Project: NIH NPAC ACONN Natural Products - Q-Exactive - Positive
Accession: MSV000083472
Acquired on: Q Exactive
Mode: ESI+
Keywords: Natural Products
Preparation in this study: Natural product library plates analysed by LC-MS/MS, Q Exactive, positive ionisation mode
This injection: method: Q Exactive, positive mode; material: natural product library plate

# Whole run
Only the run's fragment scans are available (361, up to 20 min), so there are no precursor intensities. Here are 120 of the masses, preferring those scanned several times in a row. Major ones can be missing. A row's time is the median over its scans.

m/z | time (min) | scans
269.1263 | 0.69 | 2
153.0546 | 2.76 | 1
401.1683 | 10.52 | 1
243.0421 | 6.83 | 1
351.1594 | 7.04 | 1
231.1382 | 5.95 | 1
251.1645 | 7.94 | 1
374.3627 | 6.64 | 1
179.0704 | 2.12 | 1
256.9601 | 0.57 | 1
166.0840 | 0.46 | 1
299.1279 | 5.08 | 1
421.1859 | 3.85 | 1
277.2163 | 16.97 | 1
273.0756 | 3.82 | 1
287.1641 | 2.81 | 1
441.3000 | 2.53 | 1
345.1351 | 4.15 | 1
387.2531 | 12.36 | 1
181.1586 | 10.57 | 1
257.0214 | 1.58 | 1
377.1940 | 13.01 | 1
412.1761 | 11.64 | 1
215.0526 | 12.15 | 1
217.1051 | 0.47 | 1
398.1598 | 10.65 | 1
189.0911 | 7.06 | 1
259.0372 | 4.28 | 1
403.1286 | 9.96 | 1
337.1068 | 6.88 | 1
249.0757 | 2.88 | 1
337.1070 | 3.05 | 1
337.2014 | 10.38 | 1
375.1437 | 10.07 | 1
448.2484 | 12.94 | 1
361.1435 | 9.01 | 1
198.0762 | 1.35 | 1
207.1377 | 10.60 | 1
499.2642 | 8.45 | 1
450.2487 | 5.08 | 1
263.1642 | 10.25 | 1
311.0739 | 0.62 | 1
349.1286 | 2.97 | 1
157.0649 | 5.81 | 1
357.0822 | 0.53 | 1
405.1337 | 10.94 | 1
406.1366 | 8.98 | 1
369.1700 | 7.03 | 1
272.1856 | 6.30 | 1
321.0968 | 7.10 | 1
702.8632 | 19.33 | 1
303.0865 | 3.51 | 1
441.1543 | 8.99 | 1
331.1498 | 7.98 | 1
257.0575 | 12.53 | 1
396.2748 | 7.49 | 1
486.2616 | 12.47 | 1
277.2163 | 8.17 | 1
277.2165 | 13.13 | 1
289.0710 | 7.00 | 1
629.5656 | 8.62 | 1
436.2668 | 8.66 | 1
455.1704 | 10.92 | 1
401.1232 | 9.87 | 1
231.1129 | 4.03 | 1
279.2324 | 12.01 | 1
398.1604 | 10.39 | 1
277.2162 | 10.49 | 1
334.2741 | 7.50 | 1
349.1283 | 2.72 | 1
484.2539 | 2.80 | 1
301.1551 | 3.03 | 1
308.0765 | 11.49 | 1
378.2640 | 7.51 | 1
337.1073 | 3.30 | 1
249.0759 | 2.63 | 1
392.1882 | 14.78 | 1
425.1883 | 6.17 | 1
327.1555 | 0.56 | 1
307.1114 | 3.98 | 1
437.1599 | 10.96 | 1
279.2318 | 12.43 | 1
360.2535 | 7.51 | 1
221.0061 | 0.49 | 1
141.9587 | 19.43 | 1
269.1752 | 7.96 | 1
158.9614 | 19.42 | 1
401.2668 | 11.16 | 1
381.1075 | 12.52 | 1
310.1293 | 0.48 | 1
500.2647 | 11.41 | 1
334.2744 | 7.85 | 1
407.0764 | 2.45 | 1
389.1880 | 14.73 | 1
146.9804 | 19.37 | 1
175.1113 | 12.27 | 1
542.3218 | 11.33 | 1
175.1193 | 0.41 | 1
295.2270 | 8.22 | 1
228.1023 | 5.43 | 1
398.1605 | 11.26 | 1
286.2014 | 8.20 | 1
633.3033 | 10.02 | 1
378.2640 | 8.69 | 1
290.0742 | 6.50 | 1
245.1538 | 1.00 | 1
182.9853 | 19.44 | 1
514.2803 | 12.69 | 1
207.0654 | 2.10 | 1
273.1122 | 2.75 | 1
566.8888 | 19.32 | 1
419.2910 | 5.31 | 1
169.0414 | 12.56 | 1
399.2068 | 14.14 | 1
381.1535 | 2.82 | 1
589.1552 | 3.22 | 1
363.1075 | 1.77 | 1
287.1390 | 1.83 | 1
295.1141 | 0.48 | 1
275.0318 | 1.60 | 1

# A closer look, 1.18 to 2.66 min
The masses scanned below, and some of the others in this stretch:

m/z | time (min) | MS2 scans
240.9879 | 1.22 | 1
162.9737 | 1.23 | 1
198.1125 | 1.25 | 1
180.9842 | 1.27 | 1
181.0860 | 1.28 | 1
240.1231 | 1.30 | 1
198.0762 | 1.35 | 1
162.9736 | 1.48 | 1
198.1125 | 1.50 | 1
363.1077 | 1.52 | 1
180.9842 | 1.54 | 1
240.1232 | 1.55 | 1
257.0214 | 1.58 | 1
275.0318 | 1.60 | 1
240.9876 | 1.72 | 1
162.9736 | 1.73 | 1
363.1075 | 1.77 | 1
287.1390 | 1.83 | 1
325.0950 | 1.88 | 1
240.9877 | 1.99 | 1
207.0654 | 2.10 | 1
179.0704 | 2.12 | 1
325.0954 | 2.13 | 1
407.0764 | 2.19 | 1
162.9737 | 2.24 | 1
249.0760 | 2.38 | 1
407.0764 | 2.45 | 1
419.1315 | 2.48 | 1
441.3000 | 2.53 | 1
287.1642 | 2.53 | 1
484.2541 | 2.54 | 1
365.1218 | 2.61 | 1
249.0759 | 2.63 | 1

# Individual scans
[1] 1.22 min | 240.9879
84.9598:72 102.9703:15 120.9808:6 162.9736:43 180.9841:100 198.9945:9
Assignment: Reads as inorganic or metal-containing ion. This scan alone may not settle the call.

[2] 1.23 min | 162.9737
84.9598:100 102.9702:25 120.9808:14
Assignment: Reads as inorganic or metal-containing ion.

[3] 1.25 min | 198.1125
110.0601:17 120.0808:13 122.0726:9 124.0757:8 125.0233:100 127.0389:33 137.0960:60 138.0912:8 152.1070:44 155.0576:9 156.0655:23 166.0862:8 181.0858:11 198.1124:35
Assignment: Composition C10H16NO3+; not identified further. Class: Pyrans. Possibly formed in the source.
Annotated peaks:
110.0601 C6H8NO+ (loss of C4H8O2)
120.0808 C8H10N+ (loss of C2H6O3)
124.0757 C7H10NO+ (loss of C3H6O2)
125.0233 C6H5O3+ (loss of C4H11N)
127.0389 C6H7O3+ (loss of C4H9N)
137.0960 C9H13O+ (loss of CH3NO2)
138.0912 C8H12NO+ (loss of C2H4O2)
152.1070 C9H14NO+ (loss of CH2O2)
156.0655 C7H10NO3+ (loss of C3H6)
166.0862 C9H12NO2+ (loss of CH4O)
181.0858 C10H13O3+ (loss of NH3)
198.1124 C10H16NO3+ precursor

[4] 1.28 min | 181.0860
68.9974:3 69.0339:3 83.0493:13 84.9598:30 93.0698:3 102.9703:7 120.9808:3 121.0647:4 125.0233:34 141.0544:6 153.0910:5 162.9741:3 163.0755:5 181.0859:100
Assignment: Composition C10H13O3+; not identified further. Possibly formed in the source.
Annotated peaks:
68.9974 C3HO2+
69.0339 C4H5O+
83.0493 C5H7O+ (loss of C5H6O2)
93.0698 C7H9+ (loss of C3H4O3)
121.0647 C8H9O+ (loss of C2H4O2)
125.0233 C6H5O3+ (loss of C4H8)
141.0544 C7H9O3+ (loss of C3H4)
153.0910 C9H13O2+ (loss of CO)
163.0755 C10H11O2+ (loss of H2O)
181.0859 C10H13O3+ precursor

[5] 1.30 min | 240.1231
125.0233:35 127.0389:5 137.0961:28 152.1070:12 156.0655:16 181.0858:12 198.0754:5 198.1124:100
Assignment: Putatively N-[1-(4-methoxy-6-oxopyran-2-yl)-2-methylpropyl]acetamide (C12H17NO4, [M+H]+): COc1cc(C(NC(C)=O)C(C)C)oc(=O)c1.
Annotated peaks:
125.0233 C6H5O3+ (piece *c1cc(OC)cc(=O)o1)
127.0389 C6H7O3+ (piece *c1cc(OC)cc(=O)o1)
137.0961 C9H13O+
152.1070 C9H14NO+ (loss of C3H4O3)
156.0655 C7H10NO3+ (loss of C5H8O)
181.0858 C10H13O3+ (piece *C(c1cc(OC)cc(=O)o1)C(C)C)
198.0754 C9H12NO4+ (loss of C3H6)
198.1124 C10H16NO3+ (loss of C2H2O)

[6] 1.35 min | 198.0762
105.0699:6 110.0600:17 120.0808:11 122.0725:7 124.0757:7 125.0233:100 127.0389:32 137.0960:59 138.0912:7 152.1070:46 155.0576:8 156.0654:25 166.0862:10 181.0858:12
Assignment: Likely formula C9H11NO4 ([M+H]+, ion C9H12NO4+).
Annotated peaks:
105.0699 C8H9+ (loss of CH3NO4)
110.0600 C6H8NO+ (loss of C3H4O3)
120.0808 C8H10N+ (loss of CH2O4)
124.0757 C7H10NO+ (loss of C2H2O3)
125.0233 C6H5O3+ (loss of C3H7NO)
127.0389 C6H7O3+ (loss of C3H5NO)
156.0654 C7H10NO3+ (loss of C2H2O)
Chance of each structure for C9H11NO4 [M+H]+:
COc1cc(C(N)C(C)=O)oc(=O)c1 (in silico) 12%
COc1cc(CNC(C)=O)oc(=O)c1 (in silico) 5%
N-(3-hydroxy-5-methoxyphenoxy)acetamide, COc1cc(O)cc(ONC(C)=O)c1 5%
other 78%

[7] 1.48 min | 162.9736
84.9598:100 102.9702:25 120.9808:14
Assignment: Reads as inorganic or metal-containing ion.

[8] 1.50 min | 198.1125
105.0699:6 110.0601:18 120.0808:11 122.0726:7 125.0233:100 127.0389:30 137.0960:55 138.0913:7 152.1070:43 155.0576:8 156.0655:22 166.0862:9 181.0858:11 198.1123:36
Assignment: Composition C10H16NO3+; not identified further. Possibly formed in the source.
Annotated peaks:
105.0699 C8H9+ (loss of C2H7NO3)
110.0601 C6H8NO+ (loss of C4H8O2)
120.0808 C8H10N+ (loss of C2H6O3)
125.0233 C6H5O3+ (loss of C4H11N)
127.0389 C6H7O3+ (loss of C4H9N)
137.0960 C9H13O+ (loss of CH3NO2)
138.0913 C8H12NO+ (loss of C2H4O2)
152.1070 C9H14NO+ (loss of CH2O2)
156.0655 C7H10NO3+ (loss of C3H6)
166.0862 C9H12NO2+ (loss of CH4O)
181.0858 C10H13O3+ (loss of NH3)
198.1123 C10H16NO3+ precursor

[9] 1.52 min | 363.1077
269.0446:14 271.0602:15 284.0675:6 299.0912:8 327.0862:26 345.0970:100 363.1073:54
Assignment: Likely formula C18H18O8 ([M+H]+, ion C18H19O8+). Class: Benzopyrans.
Annotated peaks:
269.0446 C15H9O5+
271.0602 C15H11O5+ (loss of C3H8O3)
299.0912 C17H15O5+ (loss of CH2O2 + H2O)
327.0862 C18H15O6+ (loss of 2 H2O)
345.0970 C18H17O7+ (loss of H2O)
363.1073 C18H19O8+ precursor

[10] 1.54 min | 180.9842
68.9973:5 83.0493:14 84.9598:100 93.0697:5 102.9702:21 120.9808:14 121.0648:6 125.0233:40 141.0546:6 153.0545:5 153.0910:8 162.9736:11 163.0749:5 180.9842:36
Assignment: Reads as calcium adduct ion (CaC3H9O4S+).

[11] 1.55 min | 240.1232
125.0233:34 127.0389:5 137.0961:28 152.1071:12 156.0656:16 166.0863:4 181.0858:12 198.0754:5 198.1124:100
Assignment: C12H17NO4, seen as [M+H]+. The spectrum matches N-[1-(4-methoxy-6-oxopyran-2-yl)-2-methylpropyl]acetamide, COc1cc(C(NC(C)=O)C(C)C)oc(=O)c1 (MSI level 2). No standard was run, so an isomer is possible. Belongs to Pyrans.
Annotated peaks:
125.0233 C6H5O3+ (piece *c1cc(OC)cc(=O)o1)
127.0389 C6H7O3+ (piece *c1cc(OC)cc(=O)o1)
137.0961 C9H13O+
152.1071 C9H14NO+ (loss of C3H4O3)
156.0656 C7H10NO3+ (loss of C5H8O)
166.0863 C9H12NO2+ (loss of C3H6O2)
181.0858 C10H13O3+ (piece *C(c1cc(OC)cc(=O)o1)C(C)C)
198.0754 C9H12NO4+ (loss of C3H6)
198.1124 C10H16NO3+ (loss of C2H2O)

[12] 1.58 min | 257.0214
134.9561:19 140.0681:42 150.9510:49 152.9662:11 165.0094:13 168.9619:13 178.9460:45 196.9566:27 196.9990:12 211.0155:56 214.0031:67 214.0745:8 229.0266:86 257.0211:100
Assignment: Tentative composition C11H10ClO5+.
Annotated peaks:
165.0094 C9H6ClO+ (loss of C2H4O4)
211.0155 C10H8ClO3+ (loss of CH2O2)
214.0031 C9H7ClO4+•
229.0266 C10H10ClO4+ (loss of CO)
257.0211 C11H10ClO5+ precursor

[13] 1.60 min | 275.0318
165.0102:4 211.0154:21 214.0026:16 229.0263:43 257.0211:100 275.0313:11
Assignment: Likely formula C11H11ClO6 ([M+H]+, ion C11H12ClO6+).
Annotated peaks:
165.0102 C9H6ClO+
211.0154 C10H8ClO3+ (loss of CH2O2 + H2O)
214.0026 C9H7ClO4+•
229.0263 C10H10ClO4+ (loss of CH2O2)
257.0211 C11H10ClO5+ (loss of H2O)
275.0313 C11H12ClO6+ precursor
Chance of each structure for C11H11ClO6 [M+H]+:
COc1c(O)c(Cl)c2c(c1O)C(=O)OC(C)C2O 13%
other 87%

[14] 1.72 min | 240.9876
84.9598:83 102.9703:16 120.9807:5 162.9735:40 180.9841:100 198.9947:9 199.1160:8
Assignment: Reads as inorganic or metal-containing ion.

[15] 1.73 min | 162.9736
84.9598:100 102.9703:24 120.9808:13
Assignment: Reads as inorganic or metal-containing ion.

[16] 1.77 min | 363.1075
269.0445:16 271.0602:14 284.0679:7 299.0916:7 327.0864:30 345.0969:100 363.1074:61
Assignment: Likely formula C18H18O8 ([M+H]+, ion C18H19O8+). Class: Benzopyrans.
Annotated peaks:
269.0445 C15H9O5+
271.0602 C15H11O5+ (loss of C3H8O3)
299.0916 C17H15O5+ (loss of CH2O2 + H2O)
327.0864 C18H15O6+ (loss of 2 H2O)
345.0969 C18H17O7+ (loss of H2O)
363.1074 C18H19O8+ precursor

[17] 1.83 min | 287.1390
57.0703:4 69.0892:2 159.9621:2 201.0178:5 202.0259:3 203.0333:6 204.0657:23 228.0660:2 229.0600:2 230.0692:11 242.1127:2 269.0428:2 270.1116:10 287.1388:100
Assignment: Likely formula C16H18N2O3 ([M+H]+, ion C16H19N2O3+).
Annotated peaks:
57.0703 C4H9+
204.0657 C11H10NO3+ (loss of C5H9N)
228.0660 C13H10NO3+ (loss of C3H9N)
229.0600 C12H9N2O3+ (loss of C4H10)
230.0692 C12H10N2O3+•
270.1116 C16H16NO3+ (loss of NH3)
287.1388 C16H19N2O3+ precursor
Chance of each structure for C16H18N2O3 [M+H]+:
Quinolactacin C, CCC(C)C1(O)NC(=O)c2c1n(C)c1ccccc1c2=O 8%
Quinolactacin D1/D2, CC(C)CC1(O)NC(=O)c2c1n(C)c1ccccc1c2=O 5%
other 87%

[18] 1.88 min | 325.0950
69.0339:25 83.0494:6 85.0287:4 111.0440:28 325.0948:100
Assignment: Appears at about the same time as scan 17, and the two masses fit one molecule, C16H18N2O3, as [M+H]+ there and [M+K]+ here. That would make the ion C16H18KN2O3+.
Annotated peaks:
69.0339 C4H5O+
83.0494 C5H7O+
85.0287 C4H5O2+
111.0440 C6H7O2+
325.0948 C16H18KN2O3+ precursor

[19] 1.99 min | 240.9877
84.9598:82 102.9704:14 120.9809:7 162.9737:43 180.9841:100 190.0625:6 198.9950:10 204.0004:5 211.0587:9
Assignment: Reads as inorganic or metal-containing ion.

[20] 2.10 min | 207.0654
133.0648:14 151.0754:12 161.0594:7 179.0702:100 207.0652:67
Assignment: Composition C11H11O4+; not identified further.
Annotated peaks:
133.0648 C9H9O+ (loss of C2H2O3)
151.0754 C9H11O2+ (loss of C2O2)
161.0594 C10H9O2+ (loss of CH2O2)
179.0702 C10H11O3+ (loss of CO)
207.0652 C11H11O4+ precursor

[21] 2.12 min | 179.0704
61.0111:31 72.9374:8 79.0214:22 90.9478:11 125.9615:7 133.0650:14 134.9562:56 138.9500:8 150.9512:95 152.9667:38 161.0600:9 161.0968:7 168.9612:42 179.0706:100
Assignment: Composition C10H11O3+; not identified further. Possibly formed in the source. Much of the strong signal is not assigned to this ion.

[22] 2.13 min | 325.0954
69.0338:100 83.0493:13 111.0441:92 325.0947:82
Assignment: Formula candidates: C12H21O8S+, score 0.89. If right, neutral C12H20O8S, [M+H]+. If C12H21O8S+: fragment formulas: 111.0441 C6H7O2+, 83.0493 C5H7O+, 69.0338 C4H5O+. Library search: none.

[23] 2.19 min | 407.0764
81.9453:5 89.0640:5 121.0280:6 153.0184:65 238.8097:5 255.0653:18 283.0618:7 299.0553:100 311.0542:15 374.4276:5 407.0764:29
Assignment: Composition C22H15O8+; not identified further.
Annotated peaks:
121.0280 C7H5O2+
153.0184 C7H5O4+
255.0653 C15H11O4+
299.0553 C16H11O6+
311.0542 C17H11O6+ (loss of C5H4O2)
407.0764 C22H15O8+ precursor

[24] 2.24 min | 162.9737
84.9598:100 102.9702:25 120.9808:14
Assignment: Reads as inorganic or metal-containing ion.

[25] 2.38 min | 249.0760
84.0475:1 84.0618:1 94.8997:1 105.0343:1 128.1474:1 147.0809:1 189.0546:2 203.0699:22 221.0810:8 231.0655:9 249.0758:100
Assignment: Likely formula C13H12O5 ([M+H]+, ion C13H13O5+).
Annotated peaks:
105.0343 C7H5O+
147.0809 C10H11O+
189.0546 C11H9O3+ (loss of C2H4O2)
203.0699 C12H11O3+ (loss of CH2O2)
221.0810 C12H13O4+ (loss of CO)
231.0655 C13H11O4+ (loss of H2O)
249.0758 C13H13O5+ precursor

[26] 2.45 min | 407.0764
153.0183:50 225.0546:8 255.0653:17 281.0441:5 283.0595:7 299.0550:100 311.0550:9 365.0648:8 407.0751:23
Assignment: Composition C22H15O8+; not identified further.
Annotated peaks:
153.0183 C7H5O4+
225.0546 C14H9O3+
255.0653 C15H11O4+
281.0441 C16H9O5+
283.0595 C16H11O5+
299.0550 C16H11O6+
311.0550 C17H11O6+ (loss of C5H4O2)
365.0648 C20H13O7+ (loss of C2H2O)
407.0751 C22H15O8+ precursor

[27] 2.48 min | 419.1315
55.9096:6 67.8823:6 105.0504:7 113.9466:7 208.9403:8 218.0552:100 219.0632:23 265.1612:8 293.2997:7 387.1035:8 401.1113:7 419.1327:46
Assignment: Tentative composition C19H24NaO9+.
Annotated peaks:
218.0552 C10H11NaO4+•
219.0632 C10H12NaO4+
419.1327 C19H24NaO9+ precursor

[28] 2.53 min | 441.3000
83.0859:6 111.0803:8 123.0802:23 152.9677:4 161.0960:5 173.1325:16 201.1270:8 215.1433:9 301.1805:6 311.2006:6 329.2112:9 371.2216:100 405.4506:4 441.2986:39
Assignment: Tentative composition C28H41O4+.
Annotated peaks:
83.0859 C6H11+
111.0803 C7H11O+
123.0802 C8H11O+
161.0960 C11H13O+
173.1325 C13H17+
201.1270 C14H17O+
215.1433 C15H19O+
301.1805 C19H25O3+
311.2006 C21H27O2+
329.2112 C21H29O3+
371.2216 C23H31O4+ (loss of C5H10)
441.2986 C28H41O4+ precursor

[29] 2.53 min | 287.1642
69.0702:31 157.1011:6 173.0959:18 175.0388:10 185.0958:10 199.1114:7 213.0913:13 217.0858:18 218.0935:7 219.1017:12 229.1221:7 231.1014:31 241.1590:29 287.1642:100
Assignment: Composition C18H23O3+; not identified further.
Annotated peaks:
69.0702 C5H9+
157.1011 C12H13+
173.0959 C12H13O+
175.0388 C10H7O3+
185.0958 C13H13O+
199.1114 C14H15O+ (loss of C4H8O2)
213.0913 C14H13O2+ (loss of C4H10O)
217.0858 C13H13O3+ (loss of C5H10)
218.0935 C13H14O3+•
219.1017 C13H15O3+ (loss of C5H8)
229.1221 C15H17O2+ (loss of C3H6O)
231.1014 C14H15O3+ (loss of C4H8)
241.1590 C17H21O+ (loss of CH2O2)
287.1642 C18H23O3+ precursor

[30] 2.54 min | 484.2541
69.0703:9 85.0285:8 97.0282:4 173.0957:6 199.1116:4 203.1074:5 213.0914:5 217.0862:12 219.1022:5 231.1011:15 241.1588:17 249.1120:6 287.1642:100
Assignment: C24H34O9, [M+NH4]+: CC(C)=CCc1cc(OC2OC(CO)C(O)C(O)C2O)cc(CC=C(C)C)c1C(O)C(=O)O or an isomer (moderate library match). (Organic oxygen compounds > Organooxygen compounds).
Annotated peaks:
69.0703 C5H9+
85.0285 C4H5O2+
97.0282 C5H5O2+
173.0957 C12H13O+
199.1116 C14H15O+
203.1074 C13H15O2+
213.0914 C14H13O2+
217.0862 C13H13O3+
231.1011 C14H15O3+
241.1588 C17H21O+
249.1120 C14H17O4+
287.1642 C18H23O3+

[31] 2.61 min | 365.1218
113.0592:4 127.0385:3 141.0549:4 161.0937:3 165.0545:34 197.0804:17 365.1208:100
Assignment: Small ions: 141.0549 C7H9O3+. Formula candidates: C16H22NaO8+, score 0.19. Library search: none.

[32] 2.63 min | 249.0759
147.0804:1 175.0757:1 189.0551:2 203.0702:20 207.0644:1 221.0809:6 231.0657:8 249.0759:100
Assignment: Likely formula C13H12O5 ([M+H]+, ion C13H13O5+).
Annotated peaks:
147.0804 C10H11O+
175.0757 C11H11O2+ (loss of C2H2O3)
189.0551 C11H9O3+ (loss of C2H4O2)
203.0702 C12H11O3+ (loss of CH2O2)
207.0644 C11H11O4+ (loss of C2H2O)
221.0809 C12H13O4+ (loss of CO)
231.0657 C13H11O4+ (loss of H2O)
249.0759 C13H13O5+ precursor

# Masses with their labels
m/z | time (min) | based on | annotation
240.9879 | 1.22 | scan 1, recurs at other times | probably an inorganic or metal-containing ion (perhaps background, or a peak's tail)
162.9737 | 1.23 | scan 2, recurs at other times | probably an inorganic or metal-containing ion (perhaps background, or a peak's tail)
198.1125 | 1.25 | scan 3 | C10H16NO3+
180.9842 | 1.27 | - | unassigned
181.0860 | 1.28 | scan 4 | C10H13O3+
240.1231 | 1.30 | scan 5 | putatively N-[1-(4-methoxy-6-oxopyran-2-yl)-2-methylpropyl]acetamide, C12H17NO4 [M+H]+
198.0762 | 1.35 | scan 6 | probably C9H11NO4 [M+H]+
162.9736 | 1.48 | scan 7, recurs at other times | probably an inorganic or metal-containing ion (perhaps background, or a peak's tail)
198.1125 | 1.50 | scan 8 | C10H16NO3+
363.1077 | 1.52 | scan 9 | probably C18H18O8 [M+H]+
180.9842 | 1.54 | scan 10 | probably a calcium adduct ion
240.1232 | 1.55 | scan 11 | putatively N-[1-(4-methoxy-6-oxopyran-2-yl)-2-methylpropyl]acetamide, C12H17NO4 [M+H]+
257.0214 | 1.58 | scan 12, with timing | probably [M+H-H2O]+ of the molecule that gives 275.0318 (C11H11ClO6)
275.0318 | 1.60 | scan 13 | probably C11H11ClO6 [M+H]+
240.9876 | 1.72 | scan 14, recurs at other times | probably an inorganic or metal-containing ion (perhaps background, or a peak's tail)
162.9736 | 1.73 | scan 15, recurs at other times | probably an inorganic or metal-containing ion (perhaps background, or a peak's tail)
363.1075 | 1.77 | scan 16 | probably C18H18O8 [M+H]+
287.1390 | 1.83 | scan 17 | probably C16H18N2O3 [M+H]+
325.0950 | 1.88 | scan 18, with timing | probably [M+K]+ of the molecule that gives 287.1390 (C16H18N2O3)
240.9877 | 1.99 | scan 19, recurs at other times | probably an inorganic or metal-containing ion (perhaps background, or a peak's tail)
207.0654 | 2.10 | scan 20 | C11H11O4+
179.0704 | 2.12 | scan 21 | probably C10H11O3+ (the spectrum may be mixed)
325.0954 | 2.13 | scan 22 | unassigned
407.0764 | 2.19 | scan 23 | C22H15O8+
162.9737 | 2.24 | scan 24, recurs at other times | probably an inorganic or metal-containing ion (perhaps background, or a peak's tail)
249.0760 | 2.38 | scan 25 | probably C13H12O5 [M+H]+
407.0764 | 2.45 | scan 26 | C22H15O8+
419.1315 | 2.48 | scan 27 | tentatively C19H24NaO9+
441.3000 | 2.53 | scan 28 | tentatively C28H41O4+
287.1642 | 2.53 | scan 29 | C18H23O3+
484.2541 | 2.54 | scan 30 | tentatively CC(C)=CCc1cc(OC2OC(CO)C(O)C(O)C2O)cc(CC=C(C)C)c1C(O)C(=O)O or an isomer, C24H34O9 [M+NH4]+
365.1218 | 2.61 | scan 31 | unassigned
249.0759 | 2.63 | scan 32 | probably C13H12O5 [M+H]+

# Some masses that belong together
- At 1.60 min, 2 masses probably come from one molecule, C11H11ClO6: 275.0318 [M+H]+ and 257.0214 [M+H-H2O]+.
- At 1.83 min, 2 masses probably come from one molecule, C16H18N2O3: 287.1390 [M+H]+ and 325.0950 [M+K]+.